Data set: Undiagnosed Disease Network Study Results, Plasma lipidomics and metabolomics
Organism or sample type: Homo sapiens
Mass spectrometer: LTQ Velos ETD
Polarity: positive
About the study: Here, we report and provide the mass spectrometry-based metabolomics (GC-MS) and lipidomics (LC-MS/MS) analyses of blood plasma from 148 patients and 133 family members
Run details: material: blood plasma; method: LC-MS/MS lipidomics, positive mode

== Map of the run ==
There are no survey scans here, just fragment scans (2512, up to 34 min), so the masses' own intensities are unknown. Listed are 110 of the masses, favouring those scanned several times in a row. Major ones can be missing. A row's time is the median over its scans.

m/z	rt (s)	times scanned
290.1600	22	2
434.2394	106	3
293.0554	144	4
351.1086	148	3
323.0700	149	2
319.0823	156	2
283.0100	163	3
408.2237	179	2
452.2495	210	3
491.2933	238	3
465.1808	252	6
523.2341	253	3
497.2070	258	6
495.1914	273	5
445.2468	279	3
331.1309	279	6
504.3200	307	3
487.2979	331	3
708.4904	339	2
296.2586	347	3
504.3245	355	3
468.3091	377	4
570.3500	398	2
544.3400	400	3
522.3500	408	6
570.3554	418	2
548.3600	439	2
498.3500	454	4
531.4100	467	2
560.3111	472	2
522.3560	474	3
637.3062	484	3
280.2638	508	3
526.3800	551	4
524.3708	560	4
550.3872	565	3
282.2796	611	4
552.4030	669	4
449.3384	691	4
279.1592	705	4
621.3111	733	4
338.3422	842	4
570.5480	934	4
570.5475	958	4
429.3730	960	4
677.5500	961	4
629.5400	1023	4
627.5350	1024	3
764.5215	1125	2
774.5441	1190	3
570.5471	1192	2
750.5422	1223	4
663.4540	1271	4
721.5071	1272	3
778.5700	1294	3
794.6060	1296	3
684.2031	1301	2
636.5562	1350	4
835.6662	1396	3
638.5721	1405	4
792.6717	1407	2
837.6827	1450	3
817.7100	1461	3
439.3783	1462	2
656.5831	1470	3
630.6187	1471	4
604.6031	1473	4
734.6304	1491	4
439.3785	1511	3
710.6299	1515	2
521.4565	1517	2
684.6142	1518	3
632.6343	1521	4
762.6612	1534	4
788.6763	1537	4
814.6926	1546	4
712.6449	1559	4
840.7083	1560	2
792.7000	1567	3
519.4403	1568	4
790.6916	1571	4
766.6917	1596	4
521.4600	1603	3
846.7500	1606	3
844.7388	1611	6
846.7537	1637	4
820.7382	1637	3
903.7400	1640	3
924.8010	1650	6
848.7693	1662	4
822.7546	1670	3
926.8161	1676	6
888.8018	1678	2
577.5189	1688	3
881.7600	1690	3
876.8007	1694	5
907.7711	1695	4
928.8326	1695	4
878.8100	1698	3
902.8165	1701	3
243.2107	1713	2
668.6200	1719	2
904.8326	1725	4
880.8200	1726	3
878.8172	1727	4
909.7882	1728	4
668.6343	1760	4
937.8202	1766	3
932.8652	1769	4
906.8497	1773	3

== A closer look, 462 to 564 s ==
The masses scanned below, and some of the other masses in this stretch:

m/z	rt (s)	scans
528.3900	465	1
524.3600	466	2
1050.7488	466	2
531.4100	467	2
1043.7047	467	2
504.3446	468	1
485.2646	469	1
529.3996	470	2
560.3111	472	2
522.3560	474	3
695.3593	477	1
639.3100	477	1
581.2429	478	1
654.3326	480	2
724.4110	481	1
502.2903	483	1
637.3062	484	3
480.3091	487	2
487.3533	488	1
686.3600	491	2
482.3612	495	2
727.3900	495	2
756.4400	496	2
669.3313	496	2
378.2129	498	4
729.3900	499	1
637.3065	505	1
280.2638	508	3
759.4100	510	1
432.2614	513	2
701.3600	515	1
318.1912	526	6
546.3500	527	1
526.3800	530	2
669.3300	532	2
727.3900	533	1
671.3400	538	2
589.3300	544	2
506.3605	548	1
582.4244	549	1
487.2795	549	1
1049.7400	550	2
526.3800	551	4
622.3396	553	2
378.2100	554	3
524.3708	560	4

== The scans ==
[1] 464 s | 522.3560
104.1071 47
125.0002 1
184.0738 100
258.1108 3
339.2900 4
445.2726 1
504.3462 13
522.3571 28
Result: lysophosphatidylcholine; LPC 18:1; C26H52NO7P; [M+H]+.
Peak formulas, by exact mass: 104.1071 C5H14NO+; 184.0738 C5H15NO4P+; 504.3462 C26H51NO6P+ (H2O lost); 522.3571 precursor

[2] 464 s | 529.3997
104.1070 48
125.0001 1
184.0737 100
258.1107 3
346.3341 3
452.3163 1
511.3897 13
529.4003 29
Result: Neutral losses: H2O to 511.3897. Fragments with one fitting formula: 104.1070 C5H14NO+. Tentative formulas, best first: C25H58N2O7P+ 0.19.

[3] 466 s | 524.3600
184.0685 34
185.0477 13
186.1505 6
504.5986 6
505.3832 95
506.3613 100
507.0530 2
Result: Ion formula probably C26H53NO7P+. What was isolated is the M+2 isotope of that ion.

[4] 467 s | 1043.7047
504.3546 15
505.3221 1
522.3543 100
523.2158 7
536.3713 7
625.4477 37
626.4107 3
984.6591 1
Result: Ion formula C52H105N2O14P2+; adduct and structure open. This scan alone may not settle the call. Some main peaks are unassigned, so the spectrum may be mixed.

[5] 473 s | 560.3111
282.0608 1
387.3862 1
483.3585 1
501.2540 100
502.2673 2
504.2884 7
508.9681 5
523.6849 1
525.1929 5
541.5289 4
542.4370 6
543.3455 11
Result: Comes out with scan 1, and the two masses fit one molecule, C26H52NO7P, as [M+H]+ there and [M+K]+ here. That would make the ion C26H52KNO7P+.

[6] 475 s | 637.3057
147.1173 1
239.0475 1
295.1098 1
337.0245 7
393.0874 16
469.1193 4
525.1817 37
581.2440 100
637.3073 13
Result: Ion formula probably C33H51O8P2+. This ion alone may not settle the call.
Peak formulas, by exact mass: 337.0245 C11H15O8P2+; 393.0874 C15H23O8P2+; 469.1193 C21H27O8P2+; 525.1817 C25H35O8P2+; 581.2440 C29H43O8P2+ (C4H8 lost); 637.3073 precursor

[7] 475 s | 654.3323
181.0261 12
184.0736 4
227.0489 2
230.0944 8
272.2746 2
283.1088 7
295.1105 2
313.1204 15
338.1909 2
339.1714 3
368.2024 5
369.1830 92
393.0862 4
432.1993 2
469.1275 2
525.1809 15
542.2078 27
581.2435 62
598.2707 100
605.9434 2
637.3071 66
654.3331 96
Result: Ion formula probably C33H54NO8P2+. This scan alone may not settle the call.
Peak formulas, by exact mass: 181.0261 C5H10O5P+; 184.0736 C5H15NO4P+; 230.0944 C10H17NO3P+; 283.1088 C14H20O4P+; 313.1204 C15H22O5P+; 369.1830 C19H30O5P+; 525.1809 C25H35O8P2+; 542.2078 C25H38NO8P2+; 581.2435 C29H43O8P2+ (C4H11N lost); 598.2707 C29H46NO8P2+ (C4H8 lost); 637.3071 C33H51O8P2+ (NH3 lost); 654.3331 precursor

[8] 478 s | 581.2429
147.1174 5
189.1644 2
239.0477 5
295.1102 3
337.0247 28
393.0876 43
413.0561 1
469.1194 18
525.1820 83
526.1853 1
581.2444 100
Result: Neutral losses: C4H8 to 525.1820. Fragments with one fitting formula: 147.1174 C11H15+.

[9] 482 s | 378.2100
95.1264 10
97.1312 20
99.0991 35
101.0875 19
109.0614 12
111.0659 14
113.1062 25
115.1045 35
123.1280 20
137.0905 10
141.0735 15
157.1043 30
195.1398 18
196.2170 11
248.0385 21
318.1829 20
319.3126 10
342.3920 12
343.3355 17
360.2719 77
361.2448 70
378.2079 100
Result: Fragments with one fitting formula: 111.0659 C4H7N4+.

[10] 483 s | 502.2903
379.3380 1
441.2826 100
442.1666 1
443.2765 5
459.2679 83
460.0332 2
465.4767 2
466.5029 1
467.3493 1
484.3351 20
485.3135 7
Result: Ion formula probably C23H46NNaO7P+. This ion alone may not settle the call.

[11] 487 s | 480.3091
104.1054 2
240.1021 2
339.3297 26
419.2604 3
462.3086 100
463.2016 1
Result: Ion formula probably C23H47NO7P+. This scan alone may not settle the call. Some main peaks are unassigned, so the spectrum may be mixed.

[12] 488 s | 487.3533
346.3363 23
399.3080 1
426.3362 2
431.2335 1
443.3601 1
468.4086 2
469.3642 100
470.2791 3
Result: Ion formula probably C29H47N2O4+. This scan alone may not settle the call. Some main peaks are unassigned, so the spectrum may be mixed.

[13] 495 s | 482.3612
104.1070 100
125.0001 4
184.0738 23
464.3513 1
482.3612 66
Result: Probably LPC O-16:0, C24H52NO6P, as [M+H]+.
Peak formulas, by exact mass: 104.1070 C5H14NO+; 125.0001 C2H6O4P+; 184.0738 C5H15NO4P+; 482.3612 precursor

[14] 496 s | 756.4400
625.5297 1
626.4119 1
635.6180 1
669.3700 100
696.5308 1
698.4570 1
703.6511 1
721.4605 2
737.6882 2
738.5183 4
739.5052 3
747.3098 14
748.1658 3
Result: Tentative formulas, best first: C35H66NO16+ 0.11.

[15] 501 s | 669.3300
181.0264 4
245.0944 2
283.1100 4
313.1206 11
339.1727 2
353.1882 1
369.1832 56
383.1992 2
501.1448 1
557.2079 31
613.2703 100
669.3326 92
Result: Neutral losses: C4H8 to 613.2703. Tentative formulas, best first: C41H46N2NaO5+ 0.40.

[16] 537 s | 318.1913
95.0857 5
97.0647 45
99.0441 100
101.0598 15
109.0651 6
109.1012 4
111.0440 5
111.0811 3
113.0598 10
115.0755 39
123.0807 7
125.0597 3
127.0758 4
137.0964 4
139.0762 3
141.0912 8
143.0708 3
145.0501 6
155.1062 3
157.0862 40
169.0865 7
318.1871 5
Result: Ion C15H28NO6+, likely [M+NH4]+ of C15H24O6; structure open.
Structure candidates for C15H24O6 [M+NH4]+, most likely first: CC=COC1C(C2COC(C)(C)O2)OC2OC(C)(C)OC21 (11%); not listed (89%)
Peak formulas, by exact mass: 95.0857 C7H11+; 97.0647 C6H9O+; 99.0441 C5H7O2+; 101.0598 C5H9O2+; 109.0651 C7H9O+; 109.1012 C8H13+; 111.0440 C6H7O2+; 113.0598 C6H9O2+; 115.0755 C6H11O2+; 123.0807 C8H11O+; 137.0964 C9H13O+; 141.0912 C8H13O2+; 145.0501 C6H9O4+; 157.0862 C8H13O3+; 169.0865 C9H13O3+

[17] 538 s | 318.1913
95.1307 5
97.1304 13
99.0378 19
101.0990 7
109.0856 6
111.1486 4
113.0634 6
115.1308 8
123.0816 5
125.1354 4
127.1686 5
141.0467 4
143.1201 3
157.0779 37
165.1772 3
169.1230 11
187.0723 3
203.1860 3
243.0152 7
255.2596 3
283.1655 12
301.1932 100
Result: Ion formula C15H28NO6+; adduct and structure open. This scan alone may not settle the call. Some main peaks are unassigned, so the spectrum may be mixed.

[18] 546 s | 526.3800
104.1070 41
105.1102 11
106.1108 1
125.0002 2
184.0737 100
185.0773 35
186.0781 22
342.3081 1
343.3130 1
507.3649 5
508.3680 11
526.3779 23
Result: Ion formula probably C26H55NO7P+. Likely class: Glycerophospholipids. What was isolated is the M+2 isotope of that ion.

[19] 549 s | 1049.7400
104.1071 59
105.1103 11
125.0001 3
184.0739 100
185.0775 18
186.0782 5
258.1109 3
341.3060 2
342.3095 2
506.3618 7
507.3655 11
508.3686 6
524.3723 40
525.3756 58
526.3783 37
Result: Ion formula probably C52H109N2O14P2+. What was isolated is the M+2 isotope of that ion.

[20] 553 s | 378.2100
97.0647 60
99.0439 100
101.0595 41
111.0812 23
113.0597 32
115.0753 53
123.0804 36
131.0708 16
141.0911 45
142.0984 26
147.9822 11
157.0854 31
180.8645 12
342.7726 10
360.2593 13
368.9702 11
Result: Tentative formulas, best first: C21H32NO3S+ 0.64; C15H33NNaO8+ 0.15. The first would be C21H31NO3S as [M+H]+. Under C21H32NO3S+: fragment formulas: 157.0854 C8H13O3+, 141.0911 C8H13O2+, 131.0708 C6H11O3+, 123.0804 C8H11O+, 115.0753 C6H11O2+, 113.0597 C6H9O2+, 111.0812 C7H11O+, 101.0595 C5H9O2+, 99.0439 C5H7O2+, 97.0647 C6H9O+.

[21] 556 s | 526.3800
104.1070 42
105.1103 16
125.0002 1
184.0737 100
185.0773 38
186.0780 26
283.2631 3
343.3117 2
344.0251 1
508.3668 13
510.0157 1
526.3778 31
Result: Ion formula probably C26H55NO7P+. Likely class: Glycerophospholipids. What was isolated is the M+2 isotope of that ion.

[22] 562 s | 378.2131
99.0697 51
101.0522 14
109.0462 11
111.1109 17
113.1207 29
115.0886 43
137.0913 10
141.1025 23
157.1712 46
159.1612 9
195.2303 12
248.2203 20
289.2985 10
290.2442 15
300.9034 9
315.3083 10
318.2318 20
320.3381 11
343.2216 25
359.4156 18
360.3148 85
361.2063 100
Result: Fragments with one fitting formula: 159.1612 C7H19N4+.

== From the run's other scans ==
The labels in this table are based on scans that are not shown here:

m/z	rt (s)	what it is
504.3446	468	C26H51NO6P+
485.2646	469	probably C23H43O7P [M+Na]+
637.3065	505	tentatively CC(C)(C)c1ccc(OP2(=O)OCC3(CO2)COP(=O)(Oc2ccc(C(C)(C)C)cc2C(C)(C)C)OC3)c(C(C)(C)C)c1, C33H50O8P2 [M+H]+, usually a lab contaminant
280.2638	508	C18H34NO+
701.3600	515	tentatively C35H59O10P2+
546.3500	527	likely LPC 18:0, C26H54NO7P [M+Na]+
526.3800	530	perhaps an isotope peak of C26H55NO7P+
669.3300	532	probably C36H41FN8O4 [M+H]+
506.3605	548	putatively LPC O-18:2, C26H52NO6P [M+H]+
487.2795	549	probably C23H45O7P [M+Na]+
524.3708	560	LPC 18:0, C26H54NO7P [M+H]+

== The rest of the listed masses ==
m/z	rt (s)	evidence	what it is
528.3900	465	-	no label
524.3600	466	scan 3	perhaps an isotope peak of C26H53NO7P+
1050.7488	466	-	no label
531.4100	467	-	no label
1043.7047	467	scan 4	probably C52H105N2O14P2+ (the spectrum may be mixed)
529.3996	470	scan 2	no label
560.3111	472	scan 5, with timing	probably [M+K]+ of the molecule that gives 522.3560 (LPC 18:1)
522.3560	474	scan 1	LPC 18:1, C26H52NO7P [M+H]+
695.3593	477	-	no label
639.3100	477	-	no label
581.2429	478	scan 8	no label
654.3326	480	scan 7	tentatively C33H54NO8P2+
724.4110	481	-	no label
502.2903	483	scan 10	tentatively C23H46NNaO7P+
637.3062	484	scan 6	tentatively C33H51O8P2+
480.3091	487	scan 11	tentatively C23H47NO7P+ (the spectrum may be mixed)
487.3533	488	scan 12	tentatively C29H47N2O4+ (the spectrum may be mixed)
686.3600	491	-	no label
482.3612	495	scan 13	likely LPC O-16:0, C24H52NO6P [M+H]+
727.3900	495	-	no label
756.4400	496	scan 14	no label
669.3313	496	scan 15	no label
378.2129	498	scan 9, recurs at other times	no label (perhaps background, or a peak's tail)
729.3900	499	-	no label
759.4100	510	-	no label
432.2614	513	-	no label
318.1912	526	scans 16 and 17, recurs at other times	probably C15H24O6 [M+NH4]+ (perhaps background, or a peak's tail)
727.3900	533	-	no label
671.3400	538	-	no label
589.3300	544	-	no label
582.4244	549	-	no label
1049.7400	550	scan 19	perhaps an isotope peak of C52H109N2O14P2+
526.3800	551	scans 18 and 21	perhaps an isotope peak of C26H55NO7P+
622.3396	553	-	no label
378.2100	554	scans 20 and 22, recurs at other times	no label (perhaps background, or a peak's tail)

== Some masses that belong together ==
- At 474 s, 2 masses probably come from one molecule, LPC 18:1 (C26H52NO7P): 522.3560 [M+H]+ and 560.3111 [M+K]+.